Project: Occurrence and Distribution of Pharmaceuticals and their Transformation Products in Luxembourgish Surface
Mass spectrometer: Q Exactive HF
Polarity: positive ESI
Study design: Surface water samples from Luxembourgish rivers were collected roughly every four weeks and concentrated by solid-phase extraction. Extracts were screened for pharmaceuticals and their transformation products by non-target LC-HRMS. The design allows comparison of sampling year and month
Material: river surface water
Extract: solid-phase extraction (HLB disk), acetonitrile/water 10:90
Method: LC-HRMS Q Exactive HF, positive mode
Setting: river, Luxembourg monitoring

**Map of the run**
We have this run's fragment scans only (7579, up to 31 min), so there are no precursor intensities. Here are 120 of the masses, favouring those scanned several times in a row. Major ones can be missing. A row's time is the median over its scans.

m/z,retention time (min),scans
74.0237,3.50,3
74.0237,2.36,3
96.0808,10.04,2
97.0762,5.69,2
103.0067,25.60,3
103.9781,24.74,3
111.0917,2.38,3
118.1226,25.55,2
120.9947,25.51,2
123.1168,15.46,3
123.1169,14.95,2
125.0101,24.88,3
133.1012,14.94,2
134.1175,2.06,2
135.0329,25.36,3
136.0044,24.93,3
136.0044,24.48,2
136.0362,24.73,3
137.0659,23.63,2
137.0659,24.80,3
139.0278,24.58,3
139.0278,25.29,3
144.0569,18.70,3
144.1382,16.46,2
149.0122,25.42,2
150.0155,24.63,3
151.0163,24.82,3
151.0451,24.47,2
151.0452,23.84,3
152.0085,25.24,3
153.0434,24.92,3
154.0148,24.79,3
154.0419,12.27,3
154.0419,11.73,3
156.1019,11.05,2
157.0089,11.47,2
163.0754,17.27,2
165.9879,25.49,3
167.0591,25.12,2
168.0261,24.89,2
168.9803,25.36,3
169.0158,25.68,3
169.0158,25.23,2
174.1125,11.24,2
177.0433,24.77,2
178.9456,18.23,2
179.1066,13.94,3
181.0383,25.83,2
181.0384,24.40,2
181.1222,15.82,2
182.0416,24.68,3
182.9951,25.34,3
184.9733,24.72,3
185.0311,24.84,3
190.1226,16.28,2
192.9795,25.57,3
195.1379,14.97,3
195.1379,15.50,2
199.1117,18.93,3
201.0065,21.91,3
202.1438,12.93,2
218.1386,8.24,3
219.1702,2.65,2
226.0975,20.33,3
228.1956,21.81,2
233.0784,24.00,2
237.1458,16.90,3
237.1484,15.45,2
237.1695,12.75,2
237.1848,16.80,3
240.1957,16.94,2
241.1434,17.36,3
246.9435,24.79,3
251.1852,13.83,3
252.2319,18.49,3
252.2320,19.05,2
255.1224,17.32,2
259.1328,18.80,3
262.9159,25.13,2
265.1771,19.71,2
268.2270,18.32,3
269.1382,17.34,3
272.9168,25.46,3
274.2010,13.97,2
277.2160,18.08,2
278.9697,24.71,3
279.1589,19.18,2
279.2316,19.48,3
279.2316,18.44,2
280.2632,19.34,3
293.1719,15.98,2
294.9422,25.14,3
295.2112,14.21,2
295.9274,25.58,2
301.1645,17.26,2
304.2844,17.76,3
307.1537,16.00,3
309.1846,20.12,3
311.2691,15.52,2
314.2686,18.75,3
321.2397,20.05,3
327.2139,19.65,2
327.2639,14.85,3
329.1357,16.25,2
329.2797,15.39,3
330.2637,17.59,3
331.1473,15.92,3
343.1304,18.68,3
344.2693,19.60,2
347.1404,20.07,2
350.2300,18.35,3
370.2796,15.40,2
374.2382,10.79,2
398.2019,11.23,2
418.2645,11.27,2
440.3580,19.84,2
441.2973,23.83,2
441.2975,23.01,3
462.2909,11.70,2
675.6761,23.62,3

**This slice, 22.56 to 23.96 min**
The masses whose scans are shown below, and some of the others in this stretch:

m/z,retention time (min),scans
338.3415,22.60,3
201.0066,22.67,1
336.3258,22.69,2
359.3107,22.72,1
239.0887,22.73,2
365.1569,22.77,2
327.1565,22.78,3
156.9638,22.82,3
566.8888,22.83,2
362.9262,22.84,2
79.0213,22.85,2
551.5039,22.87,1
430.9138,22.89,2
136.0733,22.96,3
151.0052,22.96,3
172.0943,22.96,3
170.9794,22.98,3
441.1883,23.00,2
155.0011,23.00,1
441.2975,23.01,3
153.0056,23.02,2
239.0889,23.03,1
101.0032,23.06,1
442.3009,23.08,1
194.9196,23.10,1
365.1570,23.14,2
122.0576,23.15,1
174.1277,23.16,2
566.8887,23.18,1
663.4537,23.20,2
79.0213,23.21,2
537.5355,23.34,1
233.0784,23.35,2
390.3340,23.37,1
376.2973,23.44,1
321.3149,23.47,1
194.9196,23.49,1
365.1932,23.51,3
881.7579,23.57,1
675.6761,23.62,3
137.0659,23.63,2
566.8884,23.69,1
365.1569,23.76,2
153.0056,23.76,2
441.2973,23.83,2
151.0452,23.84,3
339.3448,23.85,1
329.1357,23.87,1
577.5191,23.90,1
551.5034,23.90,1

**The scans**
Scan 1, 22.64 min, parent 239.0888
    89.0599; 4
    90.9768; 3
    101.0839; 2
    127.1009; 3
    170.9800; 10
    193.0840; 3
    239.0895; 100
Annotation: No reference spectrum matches. No confident formula. Neutral losses: CH2O2 to 193.0840. Low-mass fragments fit 89.0599 C4H9O2+.

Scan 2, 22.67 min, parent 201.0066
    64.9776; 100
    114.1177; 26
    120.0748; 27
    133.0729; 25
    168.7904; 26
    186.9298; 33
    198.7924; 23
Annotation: Reads as inorganic or metal-containing ion. (p = 0.65)

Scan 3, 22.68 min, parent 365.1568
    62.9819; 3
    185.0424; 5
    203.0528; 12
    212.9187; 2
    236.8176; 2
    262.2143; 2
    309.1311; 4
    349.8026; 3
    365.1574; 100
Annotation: C17H26NaO7+; most likely C17H26O7 as [M+Na]+. No structure assigned. (p = 0.94).
Peaks:
185.0424 C6H10NaO5+ loss of C11H16O2
203.0528 C6H12NaO6+ loss of C11H14O
309.1311 C14H22NaO6+ loss of C3H4O
365.1574 precursor

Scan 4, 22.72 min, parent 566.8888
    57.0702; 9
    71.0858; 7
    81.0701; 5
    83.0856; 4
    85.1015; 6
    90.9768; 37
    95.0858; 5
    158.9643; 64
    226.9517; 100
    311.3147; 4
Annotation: Reads as salt cluster ion. (p = 0.80)

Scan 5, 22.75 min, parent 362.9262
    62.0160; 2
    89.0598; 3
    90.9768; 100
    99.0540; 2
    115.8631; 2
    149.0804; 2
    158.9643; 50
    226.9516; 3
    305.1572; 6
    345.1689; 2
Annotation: Reads as salt cluster ion. (p = 0.94)

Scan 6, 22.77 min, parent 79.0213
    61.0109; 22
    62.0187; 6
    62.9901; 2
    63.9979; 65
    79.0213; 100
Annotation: Dimethyl sulfoxide, C[S+](C)[O-]; C2H6OS, [M+H]+. No standard was run. (p = 0.90).
Peaks:
61.0109 C2H5S+ loss of H2O
79.0213 precursor
Candidates for C2H6OS [M+H]+, with the chance of each:
90% Dimethyl sulfoxide, C[S+](C)[O-]
10% not listed

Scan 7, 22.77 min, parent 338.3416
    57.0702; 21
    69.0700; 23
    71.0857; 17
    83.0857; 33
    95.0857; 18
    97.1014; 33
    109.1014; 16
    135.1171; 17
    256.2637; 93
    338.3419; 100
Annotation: C22H44NO+; most likely C22H43NO as [M+H]+. No structure assigned. (p = 0.77).
Peaks:
57.0702 C4H9+
69.0700 C5H9+
71.0857 C5H11+
83.0857 C6H11+
95.0857 C7H11+
97.1014 C7H13+
109.1014 C8H13+
135.1171 C10H15+
256.2637 C16H34NO+ loss of C6H10
338.3419 precursor

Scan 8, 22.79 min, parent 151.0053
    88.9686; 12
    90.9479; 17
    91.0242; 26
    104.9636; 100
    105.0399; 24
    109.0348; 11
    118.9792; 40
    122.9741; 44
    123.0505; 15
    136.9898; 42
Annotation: Reads as iron adduct ion (FeC3H11O3+). (p = 0.97)

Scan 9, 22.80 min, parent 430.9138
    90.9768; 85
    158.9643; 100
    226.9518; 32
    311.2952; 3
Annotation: Reads as salt cluster ion. (p = 0.84)

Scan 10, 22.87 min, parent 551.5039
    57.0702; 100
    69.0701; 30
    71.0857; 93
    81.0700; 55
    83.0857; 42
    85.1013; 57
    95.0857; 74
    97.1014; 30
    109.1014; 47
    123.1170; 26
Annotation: Tentative composition C35H67O4+.
Peaks:
57.0702 C4H9+
69.0701 C5H9+
71.0857 C5H11+
81.0700 C6H9+
83.0857 C6H11+
85.1013 C6H13+
95.0857 C7H11+
97.1014 C7H13+
109.1014 C8H13+
123.1170 C9H15+

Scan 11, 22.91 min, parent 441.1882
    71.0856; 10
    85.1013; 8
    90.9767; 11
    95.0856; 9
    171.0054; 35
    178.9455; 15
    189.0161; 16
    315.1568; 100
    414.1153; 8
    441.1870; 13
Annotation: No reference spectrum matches. Candidate ion formulas, none certain: C18H34O10P+, score 0.44; C23H30NaO7+, score 0.21. Low-mass fragments fit 95.0856 C7H11+, 85.1013 C6H13+, 71.0856 C5H11+.

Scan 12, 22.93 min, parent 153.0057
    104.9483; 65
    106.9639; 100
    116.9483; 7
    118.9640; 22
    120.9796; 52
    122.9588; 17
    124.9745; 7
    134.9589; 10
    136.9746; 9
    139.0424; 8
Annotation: Reads as inorganic or metal-containing ion. (p = 0.80)

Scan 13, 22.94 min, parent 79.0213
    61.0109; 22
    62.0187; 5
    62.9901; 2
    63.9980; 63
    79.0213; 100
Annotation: Dimethyl sulfoxide, C[S+](C)[O-]; C2H6OS, [M+H]+. No standard was run. (p = 0.90).
Peaks:
61.0109 C2H5S+ loss of H2O
79.0213 precursor
Candidates for C2H6OS [M+H]+, with the chance of each:
90% Dimethyl sulfoxide, C[S+](C)[O-]
10% not listed

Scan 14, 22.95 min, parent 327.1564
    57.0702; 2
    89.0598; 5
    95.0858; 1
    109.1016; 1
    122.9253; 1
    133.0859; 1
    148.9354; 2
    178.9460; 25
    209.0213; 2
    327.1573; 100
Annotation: Tentative composition C18H24NaO4+. This scan alone may not settle the call.

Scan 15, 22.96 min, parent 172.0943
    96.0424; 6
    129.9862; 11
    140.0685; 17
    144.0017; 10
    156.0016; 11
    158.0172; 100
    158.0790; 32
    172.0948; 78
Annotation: Reads as magnesium adduct ion (MgC7H16O3+). (p = 0.76)

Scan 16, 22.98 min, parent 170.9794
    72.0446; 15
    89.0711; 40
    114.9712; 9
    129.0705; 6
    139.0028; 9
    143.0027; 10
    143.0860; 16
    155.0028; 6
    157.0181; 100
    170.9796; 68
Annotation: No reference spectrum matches. No confident formula.

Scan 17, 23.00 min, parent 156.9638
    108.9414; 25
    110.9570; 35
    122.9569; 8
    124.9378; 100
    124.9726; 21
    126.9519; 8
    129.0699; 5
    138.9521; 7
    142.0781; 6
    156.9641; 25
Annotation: Reads as inorganic or metal-containing ion. (p = 0.80)

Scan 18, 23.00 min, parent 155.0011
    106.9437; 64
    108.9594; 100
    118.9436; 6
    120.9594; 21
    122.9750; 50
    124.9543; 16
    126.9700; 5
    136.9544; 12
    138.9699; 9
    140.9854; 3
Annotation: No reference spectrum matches. No confident formula. Neutral losses: CH4O to 122.9750, C2H6O to 108.9594.

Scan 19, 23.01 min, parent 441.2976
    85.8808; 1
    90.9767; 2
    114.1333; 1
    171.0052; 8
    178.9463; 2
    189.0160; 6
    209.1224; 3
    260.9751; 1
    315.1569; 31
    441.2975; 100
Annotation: C26H42NaO4+; most likely C26H42O4 as [M+Na]+. No structure assigned. (p = 0.74). Likely class: Benzene and substituted derivatives. This scan alone may not settle the call.
Peaks:
189.0160 C8H6NaO4+
315.1569 C17H24NaO4+ loss of C9H18
441.2975 precursor
Candidates for C26H42O4 [M+Na]+, with the chance of each:
31% Diisononyl phthalate, CC(C)CCCCCCOC(=O)c1ccccc1C(=O)OCCCCCCC(C)C
4% Bis(3,5,5-trimethylhexyl) phthalate, CC(CCOC(=O)c1ccccc1C(=O)OCCC(C)CC(C)(C)C)CC(C)(C)C
3% bis(2-ethylheptyl) benzene-1,2-dicarboxylate, CCCCCC(CC)COC(=O)c1ccccc1C(=O)OCC(CC)CCCCC
62% not listed

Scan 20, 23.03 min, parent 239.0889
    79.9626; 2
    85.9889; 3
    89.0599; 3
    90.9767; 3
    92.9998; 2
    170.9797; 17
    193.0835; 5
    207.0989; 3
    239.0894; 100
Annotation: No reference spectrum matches. No confident formula. Neutral losses: CH2O2 to 193.0835. Low-mass fragments fit 89.0599 C4H9O2+.

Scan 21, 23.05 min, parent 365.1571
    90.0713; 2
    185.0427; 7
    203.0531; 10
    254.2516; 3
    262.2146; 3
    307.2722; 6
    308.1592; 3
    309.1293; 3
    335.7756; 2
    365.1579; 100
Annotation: Tentative composition C17H26NaO7+.

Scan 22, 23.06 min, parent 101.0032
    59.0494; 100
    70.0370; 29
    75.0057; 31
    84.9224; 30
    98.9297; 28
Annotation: Tentative composition C2H6NaOS+. Another ion of the same compound would help confirm this.

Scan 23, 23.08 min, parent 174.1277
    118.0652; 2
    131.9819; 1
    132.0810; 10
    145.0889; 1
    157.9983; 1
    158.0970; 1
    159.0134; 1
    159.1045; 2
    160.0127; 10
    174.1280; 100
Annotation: Tentatively 2,2,4-Trimethyl-1,2-dihydroquinoline, CC1=CC(C)(C)Nc2ccccc21 (C12H15N, [M+H]+). (p = 0.67).
Peaks:
118.0652 C8H8N+ loss of C4H8
132.0810 C9H10N+ loss of C3H6
145.0889 C10H11N+•
158.0970 C11H12N+ loss of CH4
159.1045 C11H13N+•
174.1280 precursor
Candidates for C12H15N [M+H]+, with the chance of each:
67% 2,2,4-Trimethyl-1,2-dihydroquinoline, CC1=CC(C)(C)Nc2ccccc21
33% not listed

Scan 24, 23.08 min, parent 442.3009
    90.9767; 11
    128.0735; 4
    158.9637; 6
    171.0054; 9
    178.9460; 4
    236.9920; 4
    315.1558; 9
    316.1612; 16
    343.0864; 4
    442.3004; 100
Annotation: Tentative composition C26H42NaO4+. What was isolated is the M+1 isotope of that ion.

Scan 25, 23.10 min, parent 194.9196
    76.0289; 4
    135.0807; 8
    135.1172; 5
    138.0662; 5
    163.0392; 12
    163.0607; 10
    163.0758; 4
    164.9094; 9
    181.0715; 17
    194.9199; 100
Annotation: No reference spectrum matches. No confident formula. Neutral losses: CH2O to 164.9094.

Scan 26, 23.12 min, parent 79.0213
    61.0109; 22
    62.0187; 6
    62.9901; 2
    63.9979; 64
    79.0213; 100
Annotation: Dimethyl sulfoxide, C[S+](C)[O-]; C2H6OS, [M+H]+. No standard was run. (p = 0.90).
Peaks:
61.0109 C2H5S+ loss of H2O
79.0213 precursor
Candidates for C2H6OS [M+H]+, with the chance of each:
90% Dimethyl sulfoxide, C[S+](C)[O-]
10% not listed

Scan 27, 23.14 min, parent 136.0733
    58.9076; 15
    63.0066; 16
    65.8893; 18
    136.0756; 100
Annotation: Tentative composition C6H11NNaO+.

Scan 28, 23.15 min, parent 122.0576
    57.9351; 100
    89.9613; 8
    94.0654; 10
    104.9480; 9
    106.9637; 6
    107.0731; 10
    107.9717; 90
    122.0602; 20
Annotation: Reads as inorganic or metal-containing ion. (p = 0.80)

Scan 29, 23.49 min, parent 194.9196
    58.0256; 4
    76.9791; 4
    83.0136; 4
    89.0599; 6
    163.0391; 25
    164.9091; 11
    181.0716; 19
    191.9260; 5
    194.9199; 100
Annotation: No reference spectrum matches. No confident formula. Neutral losses: CH2O to 164.9091.

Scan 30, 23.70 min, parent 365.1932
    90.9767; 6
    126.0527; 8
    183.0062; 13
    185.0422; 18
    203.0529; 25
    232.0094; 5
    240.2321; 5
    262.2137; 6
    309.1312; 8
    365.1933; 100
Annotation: Tentative composition C18H30NaO6+. This scan alone may not settle the call.

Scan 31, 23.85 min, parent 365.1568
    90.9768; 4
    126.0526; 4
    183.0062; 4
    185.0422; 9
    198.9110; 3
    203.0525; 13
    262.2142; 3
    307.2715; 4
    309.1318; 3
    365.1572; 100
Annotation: C17H26NaO7+; most likely C17H26O7 as [M+Na]+. No structure assigned. (p = 0.84).
Peaks:
185.0422 C6H10NaO5+ loss of C11H16O2
203.0525 C6H12NaO6+ loss of C11H14O
309.1318 C14H22NaO6+ loss of C3H4O
365.1572 precursor

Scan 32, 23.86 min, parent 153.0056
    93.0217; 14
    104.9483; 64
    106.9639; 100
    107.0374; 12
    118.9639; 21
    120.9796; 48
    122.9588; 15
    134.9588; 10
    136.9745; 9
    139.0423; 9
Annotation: Reads as inorganic or metal-containing ion. (p = 0.80)

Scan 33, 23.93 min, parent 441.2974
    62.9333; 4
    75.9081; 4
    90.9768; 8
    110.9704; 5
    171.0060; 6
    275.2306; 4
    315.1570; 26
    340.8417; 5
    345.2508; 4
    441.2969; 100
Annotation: Tentatively Diisononyl phthalate, CC(C)CCCCCCOC(=O)c1ccccc1C(=O)OCCCCCCC(C)C or a related isomer (C26H42O4, [M+Na]+).

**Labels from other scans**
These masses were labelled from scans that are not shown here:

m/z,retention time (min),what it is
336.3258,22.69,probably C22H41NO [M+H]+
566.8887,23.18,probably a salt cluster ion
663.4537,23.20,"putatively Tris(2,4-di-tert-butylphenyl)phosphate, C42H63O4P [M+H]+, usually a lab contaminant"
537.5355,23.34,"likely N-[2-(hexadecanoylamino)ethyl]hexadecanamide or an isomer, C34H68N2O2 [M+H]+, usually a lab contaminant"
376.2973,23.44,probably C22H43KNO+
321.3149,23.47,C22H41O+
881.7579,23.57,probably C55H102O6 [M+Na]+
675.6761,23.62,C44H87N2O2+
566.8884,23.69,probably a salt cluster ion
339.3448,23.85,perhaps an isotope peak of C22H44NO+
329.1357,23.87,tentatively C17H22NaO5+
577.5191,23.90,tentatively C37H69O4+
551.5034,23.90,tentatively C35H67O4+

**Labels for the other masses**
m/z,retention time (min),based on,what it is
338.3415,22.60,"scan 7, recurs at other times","probably C22H43NO [M+H]+ (perhaps background, or a peak's tail)"
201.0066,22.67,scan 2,probably an inorganic or metal-containing ion
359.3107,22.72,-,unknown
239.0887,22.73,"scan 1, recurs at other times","unknown (perhaps background, or a peak's tail)"
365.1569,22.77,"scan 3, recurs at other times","probably C17H26O7 [M+Na]+ (perhaps background, or a peak's tail)"
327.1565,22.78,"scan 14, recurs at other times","tentatively C18H24NaO4+ (perhaps background, or a peak's tail)"
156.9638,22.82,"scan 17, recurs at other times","probably an inorganic or metal-containing ion (perhaps background, or a peak's tail)"
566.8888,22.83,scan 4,probably a salt cluster ion
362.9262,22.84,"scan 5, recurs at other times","probably a salt cluster ion (perhaps background, or a peak's tail)"
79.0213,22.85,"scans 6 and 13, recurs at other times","Dimethyl sulfoxide, C2H6OS [M+H]+, usually a lab contaminant (perhaps background, or a peak's tail)"
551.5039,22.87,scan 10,tentatively C35H67O4+
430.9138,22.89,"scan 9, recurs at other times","probably a salt cluster ion (perhaps background, or a peak's tail)"
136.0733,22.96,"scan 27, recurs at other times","tentatively C6H11NNaO+ (perhaps background, or a peak's tail)"
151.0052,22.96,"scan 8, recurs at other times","probably an iron adduct ion (perhaps background, or a peak's tail)"
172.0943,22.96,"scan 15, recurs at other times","probably a magnesium adduct ion (perhaps background, or a peak's tail)"
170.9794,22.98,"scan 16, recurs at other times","unknown (perhaps background, or a peak's tail)"
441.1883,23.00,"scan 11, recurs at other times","unknown (perhaps background, or a peak's tail)"
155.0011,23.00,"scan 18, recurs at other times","unknown (perhaps background, or a peak's tail)"
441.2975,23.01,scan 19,probably C26H42O4 [M+Na]+
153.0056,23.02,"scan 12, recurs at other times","probably an inorganic or metal-containing ion (perhaps background, or a peak's tail)"
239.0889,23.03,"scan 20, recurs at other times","unknown (perhaps background, or a peak's tail)"
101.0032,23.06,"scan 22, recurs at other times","tentatively C2H6NaOS+ (perhaps background, or a peak's tail)"
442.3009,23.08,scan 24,perhaps an isotope peak of C26H42NaO4+
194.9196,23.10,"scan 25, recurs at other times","unknown (perhaps background, or a peak's tail)"
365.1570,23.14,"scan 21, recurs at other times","tentatively C17H26NaO7+ (perhaps background, or a peak's tail)"
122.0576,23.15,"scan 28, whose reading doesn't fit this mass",unknown
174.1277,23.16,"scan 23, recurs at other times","tentatively 2,2,4-Trimethyl-1,2-dihydroquinoline, C12H15N [M+H]+, usually a lab contaminant (perhaps background, or a peak's tail)"
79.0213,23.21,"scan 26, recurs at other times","Dimethyl sulfoxide, C2H6OS [M+H]+, usually a lab contaminant (perhaps background, or a peak's tail)"
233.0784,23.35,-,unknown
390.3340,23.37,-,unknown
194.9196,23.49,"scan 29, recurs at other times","unknown (perhaps background, or a peak's tail)"
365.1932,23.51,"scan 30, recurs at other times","tentatively C18H30NaO6+ (perhaps background, or a peak's tail)"
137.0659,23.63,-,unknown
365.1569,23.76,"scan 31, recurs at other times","probably C17H26O7 [M+Na]+ (perhaps background, or a peak's tail)"
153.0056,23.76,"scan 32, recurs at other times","probably an inorganic or metal-containing ion (perhaps background, or a peak's tail)"
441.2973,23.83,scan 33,"tentatively Diisononyl phthalate or an isomer, C26H42O4 [M+Na]+, usually a lab contaminant"
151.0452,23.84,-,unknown